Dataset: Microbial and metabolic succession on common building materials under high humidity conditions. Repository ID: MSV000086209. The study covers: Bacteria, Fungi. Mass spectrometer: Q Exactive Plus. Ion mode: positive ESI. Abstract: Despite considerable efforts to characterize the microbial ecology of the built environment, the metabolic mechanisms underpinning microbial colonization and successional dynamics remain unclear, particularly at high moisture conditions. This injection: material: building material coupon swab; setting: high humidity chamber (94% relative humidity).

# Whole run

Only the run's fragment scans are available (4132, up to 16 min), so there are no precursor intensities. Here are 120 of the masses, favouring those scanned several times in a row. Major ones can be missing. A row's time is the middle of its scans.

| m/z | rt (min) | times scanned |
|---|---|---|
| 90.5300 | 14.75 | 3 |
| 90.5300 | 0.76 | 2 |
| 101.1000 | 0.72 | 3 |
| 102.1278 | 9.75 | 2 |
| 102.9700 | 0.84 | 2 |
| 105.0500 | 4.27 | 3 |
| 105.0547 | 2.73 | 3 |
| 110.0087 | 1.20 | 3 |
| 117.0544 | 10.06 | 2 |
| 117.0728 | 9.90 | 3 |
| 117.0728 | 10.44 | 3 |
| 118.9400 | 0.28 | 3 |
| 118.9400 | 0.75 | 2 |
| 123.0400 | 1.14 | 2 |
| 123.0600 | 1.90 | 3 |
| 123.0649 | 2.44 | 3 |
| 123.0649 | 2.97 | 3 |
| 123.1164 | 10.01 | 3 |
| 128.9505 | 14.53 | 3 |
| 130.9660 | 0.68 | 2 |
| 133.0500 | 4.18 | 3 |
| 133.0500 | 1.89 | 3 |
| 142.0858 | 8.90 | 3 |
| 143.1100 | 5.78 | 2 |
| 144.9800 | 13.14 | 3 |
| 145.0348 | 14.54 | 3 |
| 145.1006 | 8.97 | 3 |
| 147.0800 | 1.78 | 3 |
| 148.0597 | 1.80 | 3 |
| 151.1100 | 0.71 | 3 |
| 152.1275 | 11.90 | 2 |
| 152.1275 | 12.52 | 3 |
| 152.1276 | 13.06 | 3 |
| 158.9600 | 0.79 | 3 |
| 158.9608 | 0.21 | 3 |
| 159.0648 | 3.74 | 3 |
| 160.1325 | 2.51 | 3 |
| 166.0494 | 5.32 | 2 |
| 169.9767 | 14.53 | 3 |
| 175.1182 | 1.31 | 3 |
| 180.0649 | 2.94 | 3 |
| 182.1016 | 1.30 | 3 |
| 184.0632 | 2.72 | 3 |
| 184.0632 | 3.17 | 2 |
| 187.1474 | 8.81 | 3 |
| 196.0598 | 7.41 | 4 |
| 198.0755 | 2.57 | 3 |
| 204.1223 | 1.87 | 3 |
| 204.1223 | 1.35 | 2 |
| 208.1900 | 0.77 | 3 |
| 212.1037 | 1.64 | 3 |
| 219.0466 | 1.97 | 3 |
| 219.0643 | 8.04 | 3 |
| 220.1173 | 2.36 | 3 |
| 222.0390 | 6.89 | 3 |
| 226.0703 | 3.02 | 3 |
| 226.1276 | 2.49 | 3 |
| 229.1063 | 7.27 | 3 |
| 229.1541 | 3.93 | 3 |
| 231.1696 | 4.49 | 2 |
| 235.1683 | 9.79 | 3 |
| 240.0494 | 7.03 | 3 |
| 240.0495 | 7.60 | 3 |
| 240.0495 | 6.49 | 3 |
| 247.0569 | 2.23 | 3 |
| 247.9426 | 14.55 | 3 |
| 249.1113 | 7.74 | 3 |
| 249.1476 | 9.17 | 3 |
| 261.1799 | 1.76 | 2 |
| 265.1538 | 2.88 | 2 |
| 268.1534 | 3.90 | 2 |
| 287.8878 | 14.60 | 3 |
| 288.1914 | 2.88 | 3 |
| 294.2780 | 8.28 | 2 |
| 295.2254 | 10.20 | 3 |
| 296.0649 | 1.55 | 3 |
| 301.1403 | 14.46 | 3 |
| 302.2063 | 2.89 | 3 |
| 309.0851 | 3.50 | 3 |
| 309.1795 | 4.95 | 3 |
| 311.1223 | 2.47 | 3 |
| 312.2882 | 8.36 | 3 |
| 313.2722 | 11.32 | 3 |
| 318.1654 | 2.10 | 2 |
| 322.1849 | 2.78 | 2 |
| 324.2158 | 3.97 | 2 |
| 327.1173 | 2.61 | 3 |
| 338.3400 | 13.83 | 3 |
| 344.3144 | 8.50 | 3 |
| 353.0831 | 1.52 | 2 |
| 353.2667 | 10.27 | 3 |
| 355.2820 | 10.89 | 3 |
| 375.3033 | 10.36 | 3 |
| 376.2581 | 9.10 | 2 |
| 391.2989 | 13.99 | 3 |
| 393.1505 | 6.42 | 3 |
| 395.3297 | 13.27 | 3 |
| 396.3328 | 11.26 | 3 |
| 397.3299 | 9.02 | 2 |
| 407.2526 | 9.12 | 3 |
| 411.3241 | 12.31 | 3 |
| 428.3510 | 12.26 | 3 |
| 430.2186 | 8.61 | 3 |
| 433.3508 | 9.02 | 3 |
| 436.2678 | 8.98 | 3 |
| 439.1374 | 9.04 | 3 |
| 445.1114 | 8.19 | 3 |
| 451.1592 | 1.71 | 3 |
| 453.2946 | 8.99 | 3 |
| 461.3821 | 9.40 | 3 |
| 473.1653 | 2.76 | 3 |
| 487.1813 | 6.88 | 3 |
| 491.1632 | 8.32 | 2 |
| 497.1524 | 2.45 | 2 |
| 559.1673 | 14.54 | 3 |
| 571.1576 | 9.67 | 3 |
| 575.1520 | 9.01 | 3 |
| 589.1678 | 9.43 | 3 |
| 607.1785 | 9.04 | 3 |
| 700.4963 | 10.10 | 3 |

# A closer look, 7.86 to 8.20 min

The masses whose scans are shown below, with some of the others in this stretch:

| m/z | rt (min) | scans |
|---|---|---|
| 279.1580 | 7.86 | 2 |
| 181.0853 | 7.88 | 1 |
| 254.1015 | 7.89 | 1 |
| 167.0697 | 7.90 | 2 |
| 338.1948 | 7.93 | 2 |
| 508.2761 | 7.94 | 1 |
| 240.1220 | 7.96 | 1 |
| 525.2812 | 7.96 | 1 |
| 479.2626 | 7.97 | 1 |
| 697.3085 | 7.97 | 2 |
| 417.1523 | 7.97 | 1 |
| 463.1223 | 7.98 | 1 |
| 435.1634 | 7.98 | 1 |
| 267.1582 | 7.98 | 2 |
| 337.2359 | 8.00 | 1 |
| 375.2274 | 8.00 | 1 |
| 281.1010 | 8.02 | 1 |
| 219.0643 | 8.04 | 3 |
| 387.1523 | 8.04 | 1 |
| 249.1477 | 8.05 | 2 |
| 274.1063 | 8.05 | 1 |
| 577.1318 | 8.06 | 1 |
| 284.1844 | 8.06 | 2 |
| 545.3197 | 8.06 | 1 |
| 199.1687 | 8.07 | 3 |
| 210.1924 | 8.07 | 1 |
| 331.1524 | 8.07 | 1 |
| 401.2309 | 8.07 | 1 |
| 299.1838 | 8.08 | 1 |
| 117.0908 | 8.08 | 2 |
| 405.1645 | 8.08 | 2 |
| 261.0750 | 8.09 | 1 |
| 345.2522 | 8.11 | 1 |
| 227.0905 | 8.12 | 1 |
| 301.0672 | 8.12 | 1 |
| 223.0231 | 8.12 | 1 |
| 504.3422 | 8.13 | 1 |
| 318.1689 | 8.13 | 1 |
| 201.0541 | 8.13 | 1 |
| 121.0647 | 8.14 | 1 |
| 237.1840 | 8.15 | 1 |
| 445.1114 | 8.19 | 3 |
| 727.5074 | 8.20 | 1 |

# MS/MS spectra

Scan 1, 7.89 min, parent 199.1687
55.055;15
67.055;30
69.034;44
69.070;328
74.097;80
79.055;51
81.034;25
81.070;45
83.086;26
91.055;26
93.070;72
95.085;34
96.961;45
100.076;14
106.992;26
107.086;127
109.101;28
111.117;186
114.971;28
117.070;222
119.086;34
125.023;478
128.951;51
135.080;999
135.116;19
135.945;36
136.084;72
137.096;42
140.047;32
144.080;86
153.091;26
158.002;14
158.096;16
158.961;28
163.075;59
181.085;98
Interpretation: Assigned ions: 111.117 C8H15+, 107.086 C8H11+, 93.070 C7H9+, 81.070 C6H9+, 79.055 C6H7+, 69.070 C5H9+. C12H23O2+; most likely C12H22O2 as [M+H]+. No structure assigned. Much of the strong signal is not assigned to this ion.

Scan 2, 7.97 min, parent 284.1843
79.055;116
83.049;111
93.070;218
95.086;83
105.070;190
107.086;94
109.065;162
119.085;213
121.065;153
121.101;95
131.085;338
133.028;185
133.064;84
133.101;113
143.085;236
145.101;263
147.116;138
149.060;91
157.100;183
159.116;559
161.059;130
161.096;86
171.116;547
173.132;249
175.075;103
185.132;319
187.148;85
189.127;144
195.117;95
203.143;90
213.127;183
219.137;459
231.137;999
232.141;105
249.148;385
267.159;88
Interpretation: Assigned product ions: 231.137 C15H19O2+, 219.137 C14H19O2+, 171.116 C13H15+, 159.116 C12H15+. The ion is C15H26NO4+.

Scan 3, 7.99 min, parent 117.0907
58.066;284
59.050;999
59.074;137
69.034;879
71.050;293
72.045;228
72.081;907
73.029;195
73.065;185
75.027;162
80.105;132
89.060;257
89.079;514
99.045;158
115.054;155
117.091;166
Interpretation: Assigned ions: 89.060 C4H9O2+, 71.050 C4H7O+, 69.034 C4H5O+, 59.050 C3H7O+. The ion is C6H13O2+. Possibly formed in the source.

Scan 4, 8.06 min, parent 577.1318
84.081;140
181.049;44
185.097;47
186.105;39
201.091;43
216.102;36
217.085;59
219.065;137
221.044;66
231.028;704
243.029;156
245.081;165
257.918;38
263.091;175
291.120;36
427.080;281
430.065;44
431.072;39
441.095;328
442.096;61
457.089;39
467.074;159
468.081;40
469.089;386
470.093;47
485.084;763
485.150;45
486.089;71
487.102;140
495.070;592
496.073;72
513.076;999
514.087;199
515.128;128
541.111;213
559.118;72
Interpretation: Mass differences fit 2 H2O to 541.111. Fragments with one fitting formula: 84.081 C5H10N+.

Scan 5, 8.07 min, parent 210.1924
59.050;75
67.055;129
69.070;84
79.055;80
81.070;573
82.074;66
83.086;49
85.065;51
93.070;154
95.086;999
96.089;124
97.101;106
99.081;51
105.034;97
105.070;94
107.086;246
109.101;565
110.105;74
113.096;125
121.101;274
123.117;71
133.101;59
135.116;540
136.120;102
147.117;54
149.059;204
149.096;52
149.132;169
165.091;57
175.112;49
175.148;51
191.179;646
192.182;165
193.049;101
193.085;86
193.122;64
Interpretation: Unassigned.

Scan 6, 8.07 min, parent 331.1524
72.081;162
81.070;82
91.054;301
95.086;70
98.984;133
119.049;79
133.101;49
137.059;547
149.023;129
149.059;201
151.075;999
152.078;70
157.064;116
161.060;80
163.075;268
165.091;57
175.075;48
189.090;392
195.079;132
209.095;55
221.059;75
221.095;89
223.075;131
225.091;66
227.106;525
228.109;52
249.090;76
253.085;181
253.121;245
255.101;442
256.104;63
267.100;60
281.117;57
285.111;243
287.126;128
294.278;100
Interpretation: Peaks explained: 151.075 C9H11O2+, 137.059 C8H9O2+. C19H23O5+; most likely C19H22O5 as [M+H]+. No structure assigned.

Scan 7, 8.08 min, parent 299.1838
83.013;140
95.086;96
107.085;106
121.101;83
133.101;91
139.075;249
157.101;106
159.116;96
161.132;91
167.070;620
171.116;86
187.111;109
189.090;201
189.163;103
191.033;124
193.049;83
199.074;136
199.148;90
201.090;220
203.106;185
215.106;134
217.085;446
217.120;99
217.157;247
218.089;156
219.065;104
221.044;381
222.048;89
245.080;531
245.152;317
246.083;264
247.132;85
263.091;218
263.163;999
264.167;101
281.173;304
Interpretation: Assigned product ions: 263.163 C16H23O3+, 167.070 C9H11O3+. The ion is C16H27O5+.

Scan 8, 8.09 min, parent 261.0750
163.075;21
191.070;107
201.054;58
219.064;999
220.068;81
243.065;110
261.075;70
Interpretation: Fragment formulas: 243.065 C14H11O4+, 219.064 C12H11O4+, 201.054 C12H9O3+, 191.070 C11H11O3+. The ion is C14H13O5+.

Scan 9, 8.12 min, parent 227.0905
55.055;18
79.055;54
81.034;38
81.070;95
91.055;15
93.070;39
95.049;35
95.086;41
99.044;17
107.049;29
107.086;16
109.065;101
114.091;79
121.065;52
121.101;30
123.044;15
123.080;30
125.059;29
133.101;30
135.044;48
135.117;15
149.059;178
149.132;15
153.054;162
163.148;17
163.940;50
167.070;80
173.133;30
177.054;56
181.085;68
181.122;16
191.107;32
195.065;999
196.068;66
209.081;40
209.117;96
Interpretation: Assigned ions: 195.065 C10H11O4+, 153.054 C8H9O3+, 149.059 C9H9O2+, 109.065 C7H9O+. C11H15O5+; most likely C11H14O5 as [M+H]+. No structure assigned.

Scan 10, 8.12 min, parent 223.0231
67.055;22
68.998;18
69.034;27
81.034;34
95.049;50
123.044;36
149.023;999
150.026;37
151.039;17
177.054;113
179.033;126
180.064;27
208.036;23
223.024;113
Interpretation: Peaks explained: 179.033 C9H7O4+, 149.023 C8H5O3+. The ion is C10H7O6+.

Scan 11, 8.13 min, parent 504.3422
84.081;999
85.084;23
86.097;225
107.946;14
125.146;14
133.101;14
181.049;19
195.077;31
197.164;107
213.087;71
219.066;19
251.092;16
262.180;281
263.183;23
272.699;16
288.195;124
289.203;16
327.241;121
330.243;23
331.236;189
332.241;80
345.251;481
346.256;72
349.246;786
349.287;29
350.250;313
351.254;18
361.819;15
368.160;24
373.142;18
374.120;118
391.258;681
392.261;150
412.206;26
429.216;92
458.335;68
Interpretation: Fragments: 391.258 C22H35N2O4+, 84.081 C5H10N+. Best ion formula, uncertain: C28H46N3O5+.

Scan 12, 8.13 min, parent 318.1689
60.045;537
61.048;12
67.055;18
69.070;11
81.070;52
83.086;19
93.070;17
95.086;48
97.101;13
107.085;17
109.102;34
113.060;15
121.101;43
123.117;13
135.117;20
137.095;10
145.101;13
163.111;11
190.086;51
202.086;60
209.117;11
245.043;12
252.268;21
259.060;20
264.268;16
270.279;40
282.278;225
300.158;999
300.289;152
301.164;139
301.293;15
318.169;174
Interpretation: Assigned ions: 300.158 C18H22NO3+, 202.086 C12H12NO2+, 190.086 C11H12NO2+, 95.086 C7H11+, 81.070 C6H9+, 60.045 C2H6NO+. The ion is C18H24NO4+.

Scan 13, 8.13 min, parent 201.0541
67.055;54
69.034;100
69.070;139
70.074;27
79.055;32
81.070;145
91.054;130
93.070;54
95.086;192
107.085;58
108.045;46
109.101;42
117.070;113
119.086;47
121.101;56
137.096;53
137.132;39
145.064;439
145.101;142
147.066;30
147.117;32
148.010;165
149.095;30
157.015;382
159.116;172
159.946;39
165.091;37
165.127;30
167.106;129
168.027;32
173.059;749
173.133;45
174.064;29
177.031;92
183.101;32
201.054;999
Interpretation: Mass differences fit CO to 173.059. Assigned ions: 173.059 C11H9O2+, 145.064 C10H9O+. Best ion formula, uncertain: C12H9O3+.

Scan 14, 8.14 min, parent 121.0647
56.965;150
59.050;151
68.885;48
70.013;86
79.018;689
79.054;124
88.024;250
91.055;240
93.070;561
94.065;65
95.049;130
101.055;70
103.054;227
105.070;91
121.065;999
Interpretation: Assigned product ions: 103.054 C8H7+, 93.070 C7H9+, 91.055 C7H7+, 79.018 C5H3O+. The ion is C8H9O+.

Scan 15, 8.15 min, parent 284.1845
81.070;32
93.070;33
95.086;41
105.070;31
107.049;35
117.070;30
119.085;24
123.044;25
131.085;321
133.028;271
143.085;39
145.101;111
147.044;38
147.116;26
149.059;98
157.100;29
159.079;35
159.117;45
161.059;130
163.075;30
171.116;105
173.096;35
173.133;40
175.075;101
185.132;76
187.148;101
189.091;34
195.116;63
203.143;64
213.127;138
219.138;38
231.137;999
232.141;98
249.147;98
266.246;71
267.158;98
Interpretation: Fragment formulas: 231.137 C15H19O2+, 133.028 C8H5O2+, 131.085 C10H11+. The ion is C15H26NO4+.

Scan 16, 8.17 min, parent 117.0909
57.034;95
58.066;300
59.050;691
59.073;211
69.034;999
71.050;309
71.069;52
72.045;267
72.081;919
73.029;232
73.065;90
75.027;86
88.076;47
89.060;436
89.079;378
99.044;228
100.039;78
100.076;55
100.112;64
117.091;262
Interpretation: Fragment formulas: 89.060 C4H9O2+, 71.050 C4H7O+, 69.034 C4H5O+, 59.050 C3H7O+. The ion is C6H13O2+.

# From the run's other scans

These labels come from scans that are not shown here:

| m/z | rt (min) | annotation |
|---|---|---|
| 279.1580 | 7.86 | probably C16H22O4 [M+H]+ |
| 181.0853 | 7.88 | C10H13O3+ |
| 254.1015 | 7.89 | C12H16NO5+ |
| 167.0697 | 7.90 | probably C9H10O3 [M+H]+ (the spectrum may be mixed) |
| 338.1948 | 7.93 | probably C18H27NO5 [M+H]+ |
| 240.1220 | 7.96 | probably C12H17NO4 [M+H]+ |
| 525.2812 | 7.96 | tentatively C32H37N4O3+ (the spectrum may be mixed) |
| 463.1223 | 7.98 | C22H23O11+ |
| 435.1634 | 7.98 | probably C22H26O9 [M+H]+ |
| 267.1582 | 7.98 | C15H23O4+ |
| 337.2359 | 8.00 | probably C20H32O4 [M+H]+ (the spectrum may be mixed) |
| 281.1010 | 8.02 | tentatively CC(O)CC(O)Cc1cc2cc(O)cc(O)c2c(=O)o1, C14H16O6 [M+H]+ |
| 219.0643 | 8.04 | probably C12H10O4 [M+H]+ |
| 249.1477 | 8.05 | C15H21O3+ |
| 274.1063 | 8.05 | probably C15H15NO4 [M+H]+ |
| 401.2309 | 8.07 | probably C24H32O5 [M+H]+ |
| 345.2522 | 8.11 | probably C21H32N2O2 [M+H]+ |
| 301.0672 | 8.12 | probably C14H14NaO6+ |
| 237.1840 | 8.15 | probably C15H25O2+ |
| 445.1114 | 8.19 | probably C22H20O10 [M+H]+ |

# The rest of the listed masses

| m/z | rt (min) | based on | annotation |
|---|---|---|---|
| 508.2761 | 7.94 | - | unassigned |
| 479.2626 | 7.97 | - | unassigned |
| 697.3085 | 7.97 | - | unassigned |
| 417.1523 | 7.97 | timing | probably [M+H-H2O]+ of the molecule that gives 435.1634 (C22H26O9) |
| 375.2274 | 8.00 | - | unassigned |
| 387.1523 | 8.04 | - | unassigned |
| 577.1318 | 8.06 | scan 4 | unassigned |
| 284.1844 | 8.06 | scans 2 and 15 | C15H26NO4+ |
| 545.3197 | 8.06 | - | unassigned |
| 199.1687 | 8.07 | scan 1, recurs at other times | probably C12H22O2 [M+H]+ (the spectrum may be mixed) (perhaps background, or a peak's tail) |
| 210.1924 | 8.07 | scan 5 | unassigned |
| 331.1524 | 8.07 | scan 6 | probably C19H22O5 [M+H]+ |
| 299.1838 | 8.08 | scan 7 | C16H27O5+ |
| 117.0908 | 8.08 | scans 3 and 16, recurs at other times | C6H13O2+ (perhaps background, or a peak's tail) |
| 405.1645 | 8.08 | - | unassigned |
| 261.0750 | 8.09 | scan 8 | C14H13O5+ |
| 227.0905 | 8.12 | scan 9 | probably C11H14O5 [M+H]+ |
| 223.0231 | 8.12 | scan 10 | C10H7O6+ |
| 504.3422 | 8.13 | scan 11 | tentatively C28H46N3O5+ |
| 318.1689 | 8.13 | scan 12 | C18H24NO4+ |
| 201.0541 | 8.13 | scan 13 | tentatively C12H9O3+ |
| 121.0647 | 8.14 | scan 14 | C8H9O+ |
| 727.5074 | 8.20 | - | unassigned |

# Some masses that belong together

- At 7.98 min, 2 masses probably come from one molecule, C22H26O9: 435.1634 [M+H]+ and 417.1523 [M+H-H2O]+.